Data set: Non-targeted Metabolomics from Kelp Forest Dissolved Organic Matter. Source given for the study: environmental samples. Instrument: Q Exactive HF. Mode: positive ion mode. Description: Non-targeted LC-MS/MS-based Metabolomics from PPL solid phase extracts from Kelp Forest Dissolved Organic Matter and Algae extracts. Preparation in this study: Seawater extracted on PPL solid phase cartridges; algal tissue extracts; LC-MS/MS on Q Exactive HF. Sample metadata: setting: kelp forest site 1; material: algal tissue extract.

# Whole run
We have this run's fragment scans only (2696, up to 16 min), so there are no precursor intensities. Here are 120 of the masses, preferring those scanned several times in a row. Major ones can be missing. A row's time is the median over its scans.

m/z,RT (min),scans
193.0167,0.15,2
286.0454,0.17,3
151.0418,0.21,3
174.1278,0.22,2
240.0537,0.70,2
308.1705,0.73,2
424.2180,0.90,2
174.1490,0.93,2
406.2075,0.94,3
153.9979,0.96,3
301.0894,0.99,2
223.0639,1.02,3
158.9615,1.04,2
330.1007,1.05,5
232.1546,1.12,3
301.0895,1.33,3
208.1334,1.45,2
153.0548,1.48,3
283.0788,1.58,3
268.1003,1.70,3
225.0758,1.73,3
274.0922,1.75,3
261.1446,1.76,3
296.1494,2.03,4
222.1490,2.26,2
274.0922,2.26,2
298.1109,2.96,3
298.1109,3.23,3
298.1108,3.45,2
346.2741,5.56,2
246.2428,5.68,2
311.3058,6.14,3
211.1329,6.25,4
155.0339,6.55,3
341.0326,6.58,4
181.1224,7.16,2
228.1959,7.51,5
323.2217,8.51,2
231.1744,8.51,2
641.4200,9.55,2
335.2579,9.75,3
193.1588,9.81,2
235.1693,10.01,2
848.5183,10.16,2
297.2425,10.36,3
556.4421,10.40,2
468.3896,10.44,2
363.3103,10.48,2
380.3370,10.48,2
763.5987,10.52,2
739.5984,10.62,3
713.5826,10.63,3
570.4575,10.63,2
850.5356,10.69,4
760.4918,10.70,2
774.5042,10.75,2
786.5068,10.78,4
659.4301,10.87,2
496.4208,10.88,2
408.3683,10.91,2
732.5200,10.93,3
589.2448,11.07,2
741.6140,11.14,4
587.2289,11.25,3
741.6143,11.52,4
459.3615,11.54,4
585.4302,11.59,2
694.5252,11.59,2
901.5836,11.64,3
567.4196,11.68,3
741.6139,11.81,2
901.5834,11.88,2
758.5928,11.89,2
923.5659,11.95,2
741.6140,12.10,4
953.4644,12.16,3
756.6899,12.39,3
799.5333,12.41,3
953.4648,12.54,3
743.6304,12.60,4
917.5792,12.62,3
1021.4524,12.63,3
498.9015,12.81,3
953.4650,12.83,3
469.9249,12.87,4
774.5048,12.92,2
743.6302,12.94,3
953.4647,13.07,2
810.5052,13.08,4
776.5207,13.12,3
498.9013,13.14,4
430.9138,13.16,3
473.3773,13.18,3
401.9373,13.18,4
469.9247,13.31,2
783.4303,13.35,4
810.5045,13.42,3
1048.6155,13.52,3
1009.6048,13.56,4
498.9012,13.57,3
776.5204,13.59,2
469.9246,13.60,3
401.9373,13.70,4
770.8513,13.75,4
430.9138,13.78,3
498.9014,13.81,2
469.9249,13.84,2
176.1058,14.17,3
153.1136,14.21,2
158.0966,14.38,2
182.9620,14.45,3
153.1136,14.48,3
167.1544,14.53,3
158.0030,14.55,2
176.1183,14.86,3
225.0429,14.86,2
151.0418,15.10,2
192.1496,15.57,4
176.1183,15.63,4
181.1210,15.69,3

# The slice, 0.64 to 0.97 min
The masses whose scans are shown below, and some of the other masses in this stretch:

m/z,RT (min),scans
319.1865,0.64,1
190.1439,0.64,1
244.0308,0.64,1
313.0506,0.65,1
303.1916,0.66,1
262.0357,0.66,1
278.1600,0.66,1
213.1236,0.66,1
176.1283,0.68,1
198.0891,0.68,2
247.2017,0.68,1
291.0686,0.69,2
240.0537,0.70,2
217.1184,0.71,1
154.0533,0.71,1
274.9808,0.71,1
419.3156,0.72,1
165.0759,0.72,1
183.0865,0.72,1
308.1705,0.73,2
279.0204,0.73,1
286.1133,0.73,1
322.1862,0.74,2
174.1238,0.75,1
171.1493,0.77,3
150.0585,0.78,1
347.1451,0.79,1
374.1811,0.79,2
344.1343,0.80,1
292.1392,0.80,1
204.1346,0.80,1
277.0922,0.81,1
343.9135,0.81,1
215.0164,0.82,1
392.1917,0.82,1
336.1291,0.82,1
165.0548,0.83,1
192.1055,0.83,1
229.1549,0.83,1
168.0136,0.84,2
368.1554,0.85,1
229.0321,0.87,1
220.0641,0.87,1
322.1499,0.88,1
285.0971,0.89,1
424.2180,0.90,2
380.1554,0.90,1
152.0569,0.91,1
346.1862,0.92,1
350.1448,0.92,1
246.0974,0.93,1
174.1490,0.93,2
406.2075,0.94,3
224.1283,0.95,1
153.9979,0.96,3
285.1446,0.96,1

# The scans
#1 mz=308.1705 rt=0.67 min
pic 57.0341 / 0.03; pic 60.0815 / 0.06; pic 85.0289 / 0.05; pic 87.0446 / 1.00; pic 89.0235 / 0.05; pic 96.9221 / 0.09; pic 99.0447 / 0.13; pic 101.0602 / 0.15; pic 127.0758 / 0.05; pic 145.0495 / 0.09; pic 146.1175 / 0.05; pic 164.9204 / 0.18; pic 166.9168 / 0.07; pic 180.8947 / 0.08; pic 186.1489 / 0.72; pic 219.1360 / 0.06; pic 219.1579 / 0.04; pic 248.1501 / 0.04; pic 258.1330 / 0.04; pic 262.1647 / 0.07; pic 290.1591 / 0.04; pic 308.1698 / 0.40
Tentative composition C13H26NO7+.
Annotated peaks:
  308.1698 C13H26NO7+ precursor
  186.1489 C10H20NO2+
  146.1175 C7H16NO2+
  145.0495 C6H9O4+
  127.0758 C7H11O2+
  101.0602 C5H9O2+
  99.0447 C5H7O2+
  89.0235 C3H5O3+
  87.0446 C4H7O2+
  85.0289 C4H5O2+
  60.0815 C3H10N+

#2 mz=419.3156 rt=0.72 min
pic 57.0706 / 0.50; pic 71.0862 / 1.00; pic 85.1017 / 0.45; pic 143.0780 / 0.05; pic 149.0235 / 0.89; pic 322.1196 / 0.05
C26H43O4+; most likely C26H42O4 as [M+H]+. No structure assigned. Likely class: Benzene and substituted derivatives.
Annotated peaks:
  149.0235 C8H5O3+
  85.1017 C6H13+
  71.0862 C5H11+
  57.0706 C4H9+

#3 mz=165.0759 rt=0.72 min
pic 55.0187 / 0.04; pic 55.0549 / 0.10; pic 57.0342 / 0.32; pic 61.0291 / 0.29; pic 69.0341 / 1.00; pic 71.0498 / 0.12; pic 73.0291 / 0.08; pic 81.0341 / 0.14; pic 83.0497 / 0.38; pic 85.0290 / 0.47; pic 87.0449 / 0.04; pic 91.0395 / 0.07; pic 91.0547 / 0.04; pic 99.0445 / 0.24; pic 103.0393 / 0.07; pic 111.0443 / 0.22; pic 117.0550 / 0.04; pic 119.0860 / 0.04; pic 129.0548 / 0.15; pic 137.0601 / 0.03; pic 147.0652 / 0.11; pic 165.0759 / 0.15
The ion is C6H13O5+. Likely class: Organooxygen compounds.
Annotated peaks:
  165.0759 C6H13O5+ precursor
  147.0652 C6H11O4+
  129.0548 C6H9O3+
  117.0550 C5H9O3+
  111.0443 C6H7O2+
  103.0393 C4H7O3+
  99.0445 C5H7O2+
  91.0395 C3H7O3+
  87.0449 C4H7O2+
  85.0290 C4H5O2+
  83.0497 C5H7O+
  81.0341 C5H5O+
  73.0291 C3H5O2+
  71.0498 C4H7O+
  69.0341 C4H5O+
  61.0291 C2H5O2+
  57.0342 C3H5O+
  55.0549 C4H7+
  55.0187 C3H3O+

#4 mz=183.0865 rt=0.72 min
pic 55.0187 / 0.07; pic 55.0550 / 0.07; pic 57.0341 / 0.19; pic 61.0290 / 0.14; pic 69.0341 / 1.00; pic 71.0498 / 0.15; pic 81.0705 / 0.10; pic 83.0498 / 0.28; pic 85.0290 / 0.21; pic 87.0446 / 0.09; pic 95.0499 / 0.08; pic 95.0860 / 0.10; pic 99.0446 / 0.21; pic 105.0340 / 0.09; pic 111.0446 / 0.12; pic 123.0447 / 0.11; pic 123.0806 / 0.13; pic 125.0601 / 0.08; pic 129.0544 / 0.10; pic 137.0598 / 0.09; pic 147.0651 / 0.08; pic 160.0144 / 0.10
Formula C6H14O6, ion [M+H]+. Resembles Mannitol (OCC(O)C(O)C(O)C(O)CO) but not peak for peak; possibly an isomer. (Organic oxygen compounds / Organooxygen compounds).
Annotated peaks:
  147.0651 C6H11O4+
  129.0544 C6H9O3+
  111.0446 C6H7O2+
  99.0446 C5H7O2+
  87.0446 C4H7O2+
  85.0290 C4H5O2+
  83.0498 C5H7O+
  71.0498 C4H7O+
  69.0341 C4H5O+
  61.0290 C2H5O2+
  57.0341 C3H5O+
  55.0550 C4H7+
  55.0187 C3H3O+

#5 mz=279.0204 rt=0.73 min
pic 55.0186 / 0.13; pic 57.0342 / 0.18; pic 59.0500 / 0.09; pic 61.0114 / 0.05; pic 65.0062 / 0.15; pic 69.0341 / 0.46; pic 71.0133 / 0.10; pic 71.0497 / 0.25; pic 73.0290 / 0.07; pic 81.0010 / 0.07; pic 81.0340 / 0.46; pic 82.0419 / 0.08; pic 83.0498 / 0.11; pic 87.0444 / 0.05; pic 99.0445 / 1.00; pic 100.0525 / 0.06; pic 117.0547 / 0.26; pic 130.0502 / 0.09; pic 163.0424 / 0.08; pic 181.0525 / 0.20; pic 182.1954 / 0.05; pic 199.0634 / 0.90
Tentative composition C6H15O8S2+.
Annotated peaks:
  199.0634 C6H15O5S+
  181.0525 C6H13O4S+
  117.0547 C5H9O3+
  99.0445 C5H7O2+
  87.0444 C4H7O2+
  83.0498 C5H7O+
  81.0340 C5H5O+
  81.0010 CH5O2S+
  73.0290 C3H5O2+
  71.0497 C4H7O+
  71.0133 C3H3O2+
  69.0341 C4H5O+
  65.0062 CH5OS+
  61.0114 C2H5S+
  59.0500 C3H7O+
  57.0342 C3H5O+
  55.0186 C3H3O+

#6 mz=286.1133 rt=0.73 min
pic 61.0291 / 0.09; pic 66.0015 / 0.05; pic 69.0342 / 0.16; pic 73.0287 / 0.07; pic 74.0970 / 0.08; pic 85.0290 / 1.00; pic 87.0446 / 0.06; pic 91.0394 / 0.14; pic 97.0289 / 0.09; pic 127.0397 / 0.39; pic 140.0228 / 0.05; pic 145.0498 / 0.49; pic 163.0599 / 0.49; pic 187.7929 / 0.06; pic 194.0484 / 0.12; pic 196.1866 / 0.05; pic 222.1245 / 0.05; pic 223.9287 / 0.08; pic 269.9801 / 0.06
C9H20NO9+; most likely C9H16O9 as [M+NH4]+. No structure assigned.
Annotated peaks:
  163.0599 C6H11O5+
  145.0498 C6H9O4+
  127.0397 C6H7O3+
  97.0289 C5H5O2+
  91.0394 C3H7O3+
  87.0446 C4H7O2+
  85.0290 C4H5O2+
  73.0287 C3H5O2+
  69.0342 C4H5O+
  61.0291 C2H5O2+

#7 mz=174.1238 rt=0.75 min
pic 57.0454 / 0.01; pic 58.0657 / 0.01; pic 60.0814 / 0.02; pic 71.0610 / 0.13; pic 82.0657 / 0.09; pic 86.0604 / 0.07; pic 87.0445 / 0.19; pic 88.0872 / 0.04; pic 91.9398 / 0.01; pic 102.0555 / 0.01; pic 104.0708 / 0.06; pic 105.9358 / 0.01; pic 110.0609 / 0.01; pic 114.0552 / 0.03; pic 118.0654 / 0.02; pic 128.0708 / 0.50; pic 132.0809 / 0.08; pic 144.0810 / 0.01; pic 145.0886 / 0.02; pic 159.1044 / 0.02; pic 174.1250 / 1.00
C7H16N3O2+; most likely C7H15N3O2 as [M+H]+. No structure assigned. Likely class: Carboxylic acids and derivatives.
Annotated peaks:
  174.1250 C7H16N3O2+ precursor
  128.0708 C6H10NO2+
  114.0552 C5H8NO2+
  104.0708 C4H10NO2+
  88.0872 C3H10N3+
  87.0445 C4H7O2+
  86.0604 C4H8NO+
  82.0657 C5H8N+
  71.0610 C3H7N2+

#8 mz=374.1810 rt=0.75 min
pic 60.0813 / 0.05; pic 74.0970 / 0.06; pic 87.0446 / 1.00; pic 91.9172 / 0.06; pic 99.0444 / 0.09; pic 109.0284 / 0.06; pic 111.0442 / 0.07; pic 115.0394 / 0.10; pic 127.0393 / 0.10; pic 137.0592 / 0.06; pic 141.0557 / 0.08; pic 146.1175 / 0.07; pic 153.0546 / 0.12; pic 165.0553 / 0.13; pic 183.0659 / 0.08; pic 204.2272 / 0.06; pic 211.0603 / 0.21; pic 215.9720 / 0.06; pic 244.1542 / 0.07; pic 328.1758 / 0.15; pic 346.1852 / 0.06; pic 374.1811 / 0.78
The ion is C17H28NO8+.
Annotated peaks:
  374.1811 C17H28NO8+ precursor
  328.1758 C16H26NO6+
  244.1542 C12H22NO4+
  211.0603 C10H11O5+
  183.0659 C9H11O4+
  165.0553 C9H9O3+
  153.0546 C8H9O3+
  146.1175 C7H16NO2+
  141.0557 C7H9O3+
  137.0592 C8H9O2+
  127.0393 C6H7O3+
  115.0394 C5H7O3+
  111.0442 C6H7O2+
  109.0284 C6H5O2+
  99.0444 C5H7O2+
  87.0446 C4H7O2+
  74.0970 C4H12N+
  60.0813 C3H10N+

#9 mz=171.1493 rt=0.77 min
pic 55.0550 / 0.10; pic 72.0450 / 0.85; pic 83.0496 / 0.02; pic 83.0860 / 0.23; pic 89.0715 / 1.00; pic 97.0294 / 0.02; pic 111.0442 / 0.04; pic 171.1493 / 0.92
C9H19N2O+; most likely C9H18N2O as [M+H]+. No structure assigned.
Ranked candidates for C9H18N2O [M+H]+:
  3-Cyclohexyl-1,1-dimethylurea, CN(C)C(=O)NC1CCCCC1, p=0.14
  something else, p=0.86
Annotated peaks:
  171.1493 C9H19N2O+ precursor
  89.0715 C3H9N2O+
  83.0860 C6H11+
  72.0450 C3H6NO+
  55.0550 C4H7+

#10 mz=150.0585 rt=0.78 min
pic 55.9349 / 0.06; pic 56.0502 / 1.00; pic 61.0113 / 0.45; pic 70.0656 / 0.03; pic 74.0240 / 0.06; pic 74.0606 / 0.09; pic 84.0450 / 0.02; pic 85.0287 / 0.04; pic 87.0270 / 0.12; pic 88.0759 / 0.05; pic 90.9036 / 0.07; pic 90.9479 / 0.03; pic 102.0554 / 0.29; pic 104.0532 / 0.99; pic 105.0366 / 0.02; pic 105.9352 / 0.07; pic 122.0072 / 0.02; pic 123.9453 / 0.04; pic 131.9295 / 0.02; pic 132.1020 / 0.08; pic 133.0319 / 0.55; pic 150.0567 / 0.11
Methionine, C5H11NO2S, [M+H]+, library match (level 2). SMILES CSCCC(N)C(=O)O. Belongs to Organic acids and derivatives / Carboxylic acids and derivatives.
Annotated peaks:
  133.0319 C5H9O2S+
  105.0366 C4H9OS+
  104.0532 C4H10NS+
  102.0554 C4H8NO2+
  87.0270 C4H7S+
  85.0287 C4H5O2+
  84.0450 C4H6NO+
  74.0606 C3H8NO+
  74.0240 C2H4NO2+
  61.0113 C2H5S+
  56.0502 C3H6N+

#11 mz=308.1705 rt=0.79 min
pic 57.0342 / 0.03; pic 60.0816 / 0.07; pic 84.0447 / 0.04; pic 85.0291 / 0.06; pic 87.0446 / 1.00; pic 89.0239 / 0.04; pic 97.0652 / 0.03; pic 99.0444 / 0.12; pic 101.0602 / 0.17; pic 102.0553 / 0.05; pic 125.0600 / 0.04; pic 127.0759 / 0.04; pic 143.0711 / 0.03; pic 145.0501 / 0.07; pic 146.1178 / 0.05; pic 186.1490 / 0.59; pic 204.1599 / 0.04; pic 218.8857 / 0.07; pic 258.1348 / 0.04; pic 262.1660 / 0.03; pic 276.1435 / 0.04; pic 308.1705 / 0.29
Tentative composition C13H26NO7+.
Annotated peaks:
  308.1705 C13H26NO7+ precursor
  186.1490 C10H20NO2+
  146.1178 C7H16NO2+
  145.0501 C6H9O4+
  102.0553 C4H8NO2+
  101.0602 C5H9O2+
  99.0444 C5H7O2+
  89.0239 C3H5O3+
  87.0446 C4H7O2+
  85.0291 C4H5O2+
  84.0447 C4H6NO+
  60.0816 C3H10N+

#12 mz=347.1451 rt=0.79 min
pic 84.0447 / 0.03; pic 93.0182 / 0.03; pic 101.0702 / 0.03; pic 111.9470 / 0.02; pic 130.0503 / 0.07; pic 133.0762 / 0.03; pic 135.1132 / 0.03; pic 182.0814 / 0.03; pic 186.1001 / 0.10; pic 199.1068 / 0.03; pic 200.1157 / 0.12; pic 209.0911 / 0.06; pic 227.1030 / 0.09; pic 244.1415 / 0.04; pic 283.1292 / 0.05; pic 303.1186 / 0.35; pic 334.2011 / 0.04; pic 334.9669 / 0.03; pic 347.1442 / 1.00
The ion is C14H23N2O8+. Likely class: Carboxylic acids and derivatives.
Annotated peaks:
  347.1442 C14H23N2O8+ precursor
  283.1292 C13H19N2O5+
  227.1030 C10H15N2O4+
  182.0814 C9H12NO3+
  135.1132 C5H15N2O2+
  133.0762 C8H9N2+
  130.0503 C5H8NO3+
  93.0182 C2H5O4+
  84.0447 C4H6NO+

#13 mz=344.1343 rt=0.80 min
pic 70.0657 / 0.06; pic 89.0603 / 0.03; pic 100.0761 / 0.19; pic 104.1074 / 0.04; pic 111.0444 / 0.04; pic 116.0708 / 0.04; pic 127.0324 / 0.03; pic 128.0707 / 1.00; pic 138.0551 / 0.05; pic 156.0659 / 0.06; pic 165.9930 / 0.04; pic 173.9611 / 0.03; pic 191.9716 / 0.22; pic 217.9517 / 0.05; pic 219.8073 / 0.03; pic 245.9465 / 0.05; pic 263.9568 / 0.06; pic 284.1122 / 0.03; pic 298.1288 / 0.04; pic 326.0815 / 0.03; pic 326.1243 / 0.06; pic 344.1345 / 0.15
The ion is C15H22NO8+.
Annotated peaks:
  344.1345 C15H22NO8+ precursor
  326.1243 C15H20NO7+
  156.0659 C7H10NO3+
  138.0551 C7H8NO2+
  128.0707 C6H10NO2+
  116.0708 C5H10NO2+
  111.0444 C6H7O2+
  104.1074 C5H14NO+
  100.0761 C5H10NO+
  70.0657 C4H8N+

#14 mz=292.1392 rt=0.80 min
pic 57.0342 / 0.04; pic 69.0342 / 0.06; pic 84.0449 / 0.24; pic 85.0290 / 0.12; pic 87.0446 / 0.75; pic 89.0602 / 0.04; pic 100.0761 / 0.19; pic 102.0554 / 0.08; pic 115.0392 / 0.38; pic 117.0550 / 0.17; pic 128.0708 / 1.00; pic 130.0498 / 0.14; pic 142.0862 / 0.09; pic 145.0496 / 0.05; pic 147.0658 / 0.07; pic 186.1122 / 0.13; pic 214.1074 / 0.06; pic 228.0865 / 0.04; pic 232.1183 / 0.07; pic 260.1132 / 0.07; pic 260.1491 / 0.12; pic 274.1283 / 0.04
C12H22NO7+; most likely C12H21NO7 as [M+H]+. No structure assigned.
Annotated peaks:
  260.1132 C11H18NO6+
  232.1183 C10H18NO5+
  228.0865 C10H14NO5+
  214.1074 C10H16NO4+
  186.1122 C9H16NO3+
  147.0658 C6H11O4+
  145.0496 C6H9O4+
  142.0862 C7H12NO2+
  130.0498 C5H8NO3+
  128.0708 C6H10NO2+
  117.0550 C5H9O3+
  115.0392 C5H7O3+
  102.0554 C4H8NO2+
  100.0761 C5H10NO+
  89.0602 C4H9O2+
  87.0446 C4H7O2+
  85.0290 C4H5O2+
  84.0449 C4H6NO+
  69.0342 C4H5O+

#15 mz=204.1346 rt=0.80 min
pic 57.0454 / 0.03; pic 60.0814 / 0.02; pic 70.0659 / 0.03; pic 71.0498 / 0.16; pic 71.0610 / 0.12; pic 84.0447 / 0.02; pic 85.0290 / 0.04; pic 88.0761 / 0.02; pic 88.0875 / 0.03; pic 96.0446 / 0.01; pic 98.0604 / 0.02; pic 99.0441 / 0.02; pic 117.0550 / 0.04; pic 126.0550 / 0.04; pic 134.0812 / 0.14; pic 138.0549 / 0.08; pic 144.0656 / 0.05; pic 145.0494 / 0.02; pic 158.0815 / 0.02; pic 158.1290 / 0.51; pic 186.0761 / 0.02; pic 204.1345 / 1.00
C8H18N3O3+; most likely C8H17N3O3 as [M+H]+. No structure assigned.
Ranked candidates for C8H17N3O3 [M+H]+:
  CN=C(NC)NCCCC(O)C(=O)O (in silico), p=0.22
  something else, p=0.78
Annotated peaks:
  204.1345 C8H18N3O3+ precursor
  158.1290 C7H16N3O+
  144.0656 C6H10NO3+
  134.0812 C5H12NO3+
  126.0550 C6H8NO2+
  117.0550 C5H9O3+
  99.0441 C5H7O2+
  88.0875 C3H10N3+
  85.0290 C4H5O2+
  84.0447 C4H6NO+
  71.0610 C3H7N2+
  71.0498 C4H7O+
  70.0659 C4H8N+
  57.0454 C2H5N2+

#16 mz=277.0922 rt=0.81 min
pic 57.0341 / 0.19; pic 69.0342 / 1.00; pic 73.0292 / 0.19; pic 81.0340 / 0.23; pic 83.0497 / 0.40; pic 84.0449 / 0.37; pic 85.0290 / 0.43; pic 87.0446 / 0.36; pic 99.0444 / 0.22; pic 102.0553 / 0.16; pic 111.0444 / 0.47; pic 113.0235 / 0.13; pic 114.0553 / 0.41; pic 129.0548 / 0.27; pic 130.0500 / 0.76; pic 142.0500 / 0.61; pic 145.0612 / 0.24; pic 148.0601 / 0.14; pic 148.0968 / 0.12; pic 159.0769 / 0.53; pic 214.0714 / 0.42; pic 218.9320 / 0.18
By mass alone: 159.0769 C6H11N2O3+, 145.0612 C5H9N2O3+, 142.0500 C6H8NO3+, 130.0500 C5H8NO3+, 129.0548 C6H9O3+, 114.0553 C5H8NO2+, 113.0235 C5H5O3+, 111.0444 C6H7O2+, 102.0553 C4H8NO2+, 99.0444 C5H7O2+, 87.0446 C4H7O2+, 85.0290 C4H5O2+, 84.0449 C4H6NO+, 83.0497 C5H7O+, 81.0340 C5H5O+, 73.0292 C3H5O2+, 69.0342 C4H5O+, 57.0341 C3H5O+. Commonly read as 84.0449 (glutamate or glutamine fragment), though other structures fit.

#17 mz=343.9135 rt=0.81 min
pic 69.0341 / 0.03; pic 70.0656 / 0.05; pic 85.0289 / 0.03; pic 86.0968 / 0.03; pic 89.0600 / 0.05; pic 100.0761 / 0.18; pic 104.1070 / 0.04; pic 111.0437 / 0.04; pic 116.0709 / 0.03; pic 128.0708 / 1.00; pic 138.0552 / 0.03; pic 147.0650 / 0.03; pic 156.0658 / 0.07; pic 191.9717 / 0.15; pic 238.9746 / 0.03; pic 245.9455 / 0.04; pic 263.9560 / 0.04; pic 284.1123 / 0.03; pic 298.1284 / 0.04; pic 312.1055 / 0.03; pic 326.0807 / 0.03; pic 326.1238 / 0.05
By mass alone: 128.0708 C6H10NO2+, 100.0761 C5H10NO+.

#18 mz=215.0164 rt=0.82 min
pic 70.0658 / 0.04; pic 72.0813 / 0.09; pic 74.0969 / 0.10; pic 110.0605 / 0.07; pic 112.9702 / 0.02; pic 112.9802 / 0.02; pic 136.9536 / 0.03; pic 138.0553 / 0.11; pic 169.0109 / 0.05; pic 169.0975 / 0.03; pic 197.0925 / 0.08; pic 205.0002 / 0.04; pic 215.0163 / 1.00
Losses from the precursor: CH2O2 to 169.0109.

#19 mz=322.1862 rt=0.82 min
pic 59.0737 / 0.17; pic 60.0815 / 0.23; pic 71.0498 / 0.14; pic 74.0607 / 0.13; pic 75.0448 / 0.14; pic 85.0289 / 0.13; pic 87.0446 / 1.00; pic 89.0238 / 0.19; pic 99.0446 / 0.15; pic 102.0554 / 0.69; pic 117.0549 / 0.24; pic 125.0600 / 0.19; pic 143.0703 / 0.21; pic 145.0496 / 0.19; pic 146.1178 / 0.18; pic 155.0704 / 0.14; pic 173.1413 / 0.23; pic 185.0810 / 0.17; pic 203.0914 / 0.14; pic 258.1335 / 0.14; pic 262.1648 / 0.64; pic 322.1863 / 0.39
Tentative composition C14H28NO7+.
Annotated peaks:
  322.1863 C14H28NO7+ precursor
  262.1648 C12H24NO5+
  258.1335 C12H20NO5+
  203.0914 C9H15O5+
  155.0704 C8H11O3+
  146.1178 C7H16NO2+
  145.0496 C6H9O4+
  143.0703 C7H11O3+
  125.0600 C7H9O2+
  117.0549 C5H9O3+
  102.0554 C4H8NO2+
  99.0446 C5H7O2+
  89.0238 C3H5O3+
  87.0446 C4H7O2+
  85.0289 C4H5O2+
  75.0448 C3H7O2+
  74.0607 C3H8NO+
  71.0498 C4H7O+
  60.0815 C3H10N+

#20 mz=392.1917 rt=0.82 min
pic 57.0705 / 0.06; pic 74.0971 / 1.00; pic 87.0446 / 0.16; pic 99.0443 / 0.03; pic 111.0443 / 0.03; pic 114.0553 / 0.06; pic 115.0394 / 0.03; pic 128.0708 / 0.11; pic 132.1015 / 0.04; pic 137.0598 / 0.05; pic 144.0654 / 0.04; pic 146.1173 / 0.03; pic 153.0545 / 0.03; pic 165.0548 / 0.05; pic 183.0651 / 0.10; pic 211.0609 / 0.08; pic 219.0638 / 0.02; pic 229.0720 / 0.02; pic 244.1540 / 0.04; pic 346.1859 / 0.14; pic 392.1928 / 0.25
C17H30NO9+; most likely C17H29NO9 as [M+H]+. No structure assigned.
Annotated peaks:
  392.1928 C17H30NO9+ precursor
  211.0609 C10H11O5+
  183.0651 C9H11O4+
  165.0548 C9H9O3+
  137.0598 C8H9O2+
  128.0708 C6H10NO2+
  114.0553 C5H8NO2+
  87.0446 C4H7O2+
  74.0971 C4H12N+
  57.0705 C4H9+

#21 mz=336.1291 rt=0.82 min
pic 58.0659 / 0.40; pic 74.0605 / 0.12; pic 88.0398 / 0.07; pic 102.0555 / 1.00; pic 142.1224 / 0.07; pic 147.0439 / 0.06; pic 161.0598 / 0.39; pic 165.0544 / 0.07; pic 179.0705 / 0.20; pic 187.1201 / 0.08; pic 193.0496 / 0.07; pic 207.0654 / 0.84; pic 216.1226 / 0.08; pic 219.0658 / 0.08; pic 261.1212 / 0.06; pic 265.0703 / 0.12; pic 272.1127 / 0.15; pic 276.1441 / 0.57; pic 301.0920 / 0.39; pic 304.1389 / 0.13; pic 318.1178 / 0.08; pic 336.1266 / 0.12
Tentative composition C13H22NO9+.
Annotated peaks:
  336.1266 C13H22NO9+ precursor
  301.0920 C13H17O8+
  219.0658 C12H11O4+
  207.0654 C11H11O4+
  193.0496 C10H9O4+
  179.0705 C10H11O3+
  165.0544 C9H9O3+
  161.0598 C10H9O2+
  147.0439 C9H7O2+
  142.1224 C8H16NO+
  102.0555 C4H8NO2+
  88.0398 C3H6NO2+
  74.0605 C3H8NO+
  58.0659 C3H8N+

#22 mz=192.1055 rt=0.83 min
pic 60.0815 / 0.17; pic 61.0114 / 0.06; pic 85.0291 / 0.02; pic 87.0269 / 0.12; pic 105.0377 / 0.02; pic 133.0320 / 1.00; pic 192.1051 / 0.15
The ion is C8H18NO2S+.
Ranked candidates for C8H18NO2S [M]+:
  [(1S)-1-carboxy-3-methylsulfanylpropyl]-trimethylazanium, CSCCC(C(=O)O)[N+](C)(C)C, p=0.48
  something else, p=0.52
Annotated peaks:
  192.1051 C8H18NO2S+ precursor
  133.0320 C5H9O2S+
  87.0269 C4H7S+
  61.0114 C2H5S+
  60.0815 C3H10N+

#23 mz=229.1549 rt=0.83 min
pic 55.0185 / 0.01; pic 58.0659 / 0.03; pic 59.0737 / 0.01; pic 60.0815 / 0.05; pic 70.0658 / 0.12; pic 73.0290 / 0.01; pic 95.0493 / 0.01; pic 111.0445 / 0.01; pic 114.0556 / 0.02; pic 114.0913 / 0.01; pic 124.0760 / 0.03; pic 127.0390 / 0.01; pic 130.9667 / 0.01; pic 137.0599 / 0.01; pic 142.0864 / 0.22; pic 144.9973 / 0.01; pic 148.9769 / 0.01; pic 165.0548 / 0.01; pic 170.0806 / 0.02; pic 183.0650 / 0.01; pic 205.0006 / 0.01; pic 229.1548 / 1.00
Tentatively Tmap, CC(C(=O)N1CCCC1C(=O)[O-])[N+](C)(C)C (C11H21N2O3, [M]+). Likely class: Carboxylic acids and derivatives.
Ranked candidates for C11H20N2O3 [M]+:
  Tmap, CC(C(=O)N1CCCC1C(=O)[O-])[N+](C)(C)C, p=0.69
  something else, p=0.31
Annotated peaks:
  229.1548 C11H21N2O3+ precursor
  142.0864 C7H12NO2+
  124.0760 C7H10NO+
  114.0556 C5H8NO2+
  70.0658 C4H8N+
  60.0815 C3H10N+
  58.0659 C3H8N+

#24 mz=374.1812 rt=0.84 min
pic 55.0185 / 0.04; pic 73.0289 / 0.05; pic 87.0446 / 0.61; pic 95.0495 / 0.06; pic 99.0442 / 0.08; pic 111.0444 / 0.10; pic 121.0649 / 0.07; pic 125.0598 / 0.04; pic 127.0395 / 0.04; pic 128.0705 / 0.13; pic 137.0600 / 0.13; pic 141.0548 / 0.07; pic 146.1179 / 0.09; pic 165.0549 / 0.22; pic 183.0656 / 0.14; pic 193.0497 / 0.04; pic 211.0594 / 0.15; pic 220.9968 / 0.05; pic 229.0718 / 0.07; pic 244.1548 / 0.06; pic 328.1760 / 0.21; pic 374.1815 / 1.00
Appears at about the same time as scan 20, and together they fit one molecule, C17H29NO9, as [M+H]+ there and [M+H-H2O]+ here. That would make the ion C17H28NO8+.
Annotated peaks:
  374.1815 C17H28NO8+ precursor
  328.1760 C16H26NO6+
  244.1548 C12H22NO4+
  229.0718 C10H13O6+
  193.0497 C10H9O4+
  183.0656 C9H11O4+
  165.0549 C9H9O3+
  146.1179 C7H16NO2+
  141.0548 C7H9O3+
  137.0600 C8H9O2+
  128.0705 C6H10NO2+
  127.0395 C6H7O3+
  125.0598 C7H9O2+
  121.0649 C8H9O+
  111.0444 C6H7O2+
  99.0442 C5H7O2+
  95.0495 C6H7O+
  87.0446 C4H7O2+
  73.0289 C3H5O2+
  55.0185 C3H3O+

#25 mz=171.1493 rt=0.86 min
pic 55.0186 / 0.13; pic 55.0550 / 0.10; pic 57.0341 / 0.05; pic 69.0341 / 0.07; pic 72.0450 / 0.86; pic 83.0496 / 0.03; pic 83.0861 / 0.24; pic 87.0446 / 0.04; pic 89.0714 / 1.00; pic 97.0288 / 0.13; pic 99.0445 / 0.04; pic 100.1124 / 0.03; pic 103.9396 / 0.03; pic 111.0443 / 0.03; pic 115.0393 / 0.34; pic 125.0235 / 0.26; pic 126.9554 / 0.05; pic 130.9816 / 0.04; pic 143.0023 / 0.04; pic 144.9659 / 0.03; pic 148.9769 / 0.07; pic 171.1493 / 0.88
Tentatively 3-Cyclohexyl-1,1-dimethylurea, CN(C)C(=O)NC1CCCCC1 (C9H18N2O, [M+H]+).
Ranked candidates for C9H18N2O [M+H]+:
  3-Cyclohexyl-1,1-dimethylurea, CN(C)C(=O)NC1CCCCC1, p=0.61
  something else, p=0.39
Annotated peaks:
  171.1493 C9H19N2O+ precursor
  89.0714 C3H9N2O+
  83.0861 C6H11+
  72.0450 C3H6NO+
  69.0341 C4H5O+
  57.0341 C3H5O+
  55.0550 C4H7+
  55.0186 C3H3O+

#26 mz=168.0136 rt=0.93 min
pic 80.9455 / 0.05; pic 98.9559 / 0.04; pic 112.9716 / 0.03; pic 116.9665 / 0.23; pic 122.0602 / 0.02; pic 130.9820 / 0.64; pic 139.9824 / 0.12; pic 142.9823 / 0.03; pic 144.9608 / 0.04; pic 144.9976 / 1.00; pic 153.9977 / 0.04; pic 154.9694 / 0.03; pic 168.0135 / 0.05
Reads as inorganic or metal-containing ion.

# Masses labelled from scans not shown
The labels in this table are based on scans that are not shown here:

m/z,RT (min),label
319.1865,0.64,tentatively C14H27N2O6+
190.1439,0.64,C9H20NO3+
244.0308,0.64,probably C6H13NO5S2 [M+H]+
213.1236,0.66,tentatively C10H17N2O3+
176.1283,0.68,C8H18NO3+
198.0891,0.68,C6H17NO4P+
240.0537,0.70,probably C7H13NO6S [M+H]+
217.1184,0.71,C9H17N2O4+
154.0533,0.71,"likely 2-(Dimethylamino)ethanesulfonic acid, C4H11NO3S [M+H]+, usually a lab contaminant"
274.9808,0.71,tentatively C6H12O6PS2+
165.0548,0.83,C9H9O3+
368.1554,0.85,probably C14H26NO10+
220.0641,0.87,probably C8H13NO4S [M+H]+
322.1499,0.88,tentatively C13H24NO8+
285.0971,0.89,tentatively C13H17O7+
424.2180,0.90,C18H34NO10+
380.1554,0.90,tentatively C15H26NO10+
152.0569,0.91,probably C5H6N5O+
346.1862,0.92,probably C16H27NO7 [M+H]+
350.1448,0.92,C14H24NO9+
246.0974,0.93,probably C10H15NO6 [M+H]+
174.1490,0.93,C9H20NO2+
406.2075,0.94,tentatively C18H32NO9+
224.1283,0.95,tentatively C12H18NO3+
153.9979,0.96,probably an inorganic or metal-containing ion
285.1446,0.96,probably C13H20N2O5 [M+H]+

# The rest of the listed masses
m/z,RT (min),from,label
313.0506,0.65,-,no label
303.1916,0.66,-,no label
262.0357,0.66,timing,probably [M+Na]+ of the molecule that gives 240.0537 (C7H13NO6S)
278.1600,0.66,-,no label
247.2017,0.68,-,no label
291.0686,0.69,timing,probably [M+Na]+ of the molecule that gives 286.1133 (C9H16O9)
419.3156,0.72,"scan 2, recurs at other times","probably C26H42O4 [M+H]+ (perhaps background, or a peak's tail)"
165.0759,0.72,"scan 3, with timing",probably [M+H-H2O]+ of the molecule that gives 183.0865 (tentatively Mannitol or an isomer)
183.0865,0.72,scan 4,"tentatively Mannitol or an isomer, C6H14O6 [M+H]+"
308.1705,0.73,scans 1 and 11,tentatively C13H26NO7+
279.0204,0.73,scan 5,tentatively C6H15O8S2+
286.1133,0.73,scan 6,probably C9H16O9 [M+NH4]+
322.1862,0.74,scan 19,tentatively C14H28NO7+
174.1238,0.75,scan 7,probably C7H15N3O2 [M+H]+
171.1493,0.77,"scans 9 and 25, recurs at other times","tentatively 3-Cyclohexyl-1,1-dimethylurea, C9H18N2O [M+H]+ (perhaps background, or a peak's tail)"
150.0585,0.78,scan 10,"putatively Methionine, C5H11NO2S [M+H]+"
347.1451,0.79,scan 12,C14H23N2O8+
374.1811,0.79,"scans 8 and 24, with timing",probably [M+H-H2O]+ of the molecule that gives 392.1917 (C17H29NO9)
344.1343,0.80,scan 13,C15H22NO8+
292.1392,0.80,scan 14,probably C12H21NO7 [M+H]+
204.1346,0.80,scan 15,probably C8H17N3O3 [M+H]+
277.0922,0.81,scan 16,no label
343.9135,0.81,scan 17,no label
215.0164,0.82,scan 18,no label
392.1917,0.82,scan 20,probably C17H29NO9 [M+H]+
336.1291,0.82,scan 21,tentatively C13H22NO9+
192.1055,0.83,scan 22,C8H18NO2S+
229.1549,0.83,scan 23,"tentatively Tmap, C11H21N2O3 [M]+"
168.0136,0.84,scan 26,probably an inorganic or metal-containing ion
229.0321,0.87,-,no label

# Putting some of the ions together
- At 0.70 min, 2 masses probably come from one molecule, C7H13NO6S: 240.0537 [M+H]+ and 262.0357 [M+Na]+.
- At 0.72 min, 2 masses probably come from one molecule, tentatively Mannitol or an isomer (C6H14O6): 183.0865 [M+H]+ and 165.0759 [M+H-H2O]+.
- At 0.73 min, 2 masses probably come from one molecule, C9H16O9: 286.1133 [M+NH4]+ and 291.0686 [M+Na]+.
- At 0.82 min, 2 masses probably come from one molecule, C17H29NO9: 392.1917 [M+H]+ and 374.1811 [M+H-H2O]+.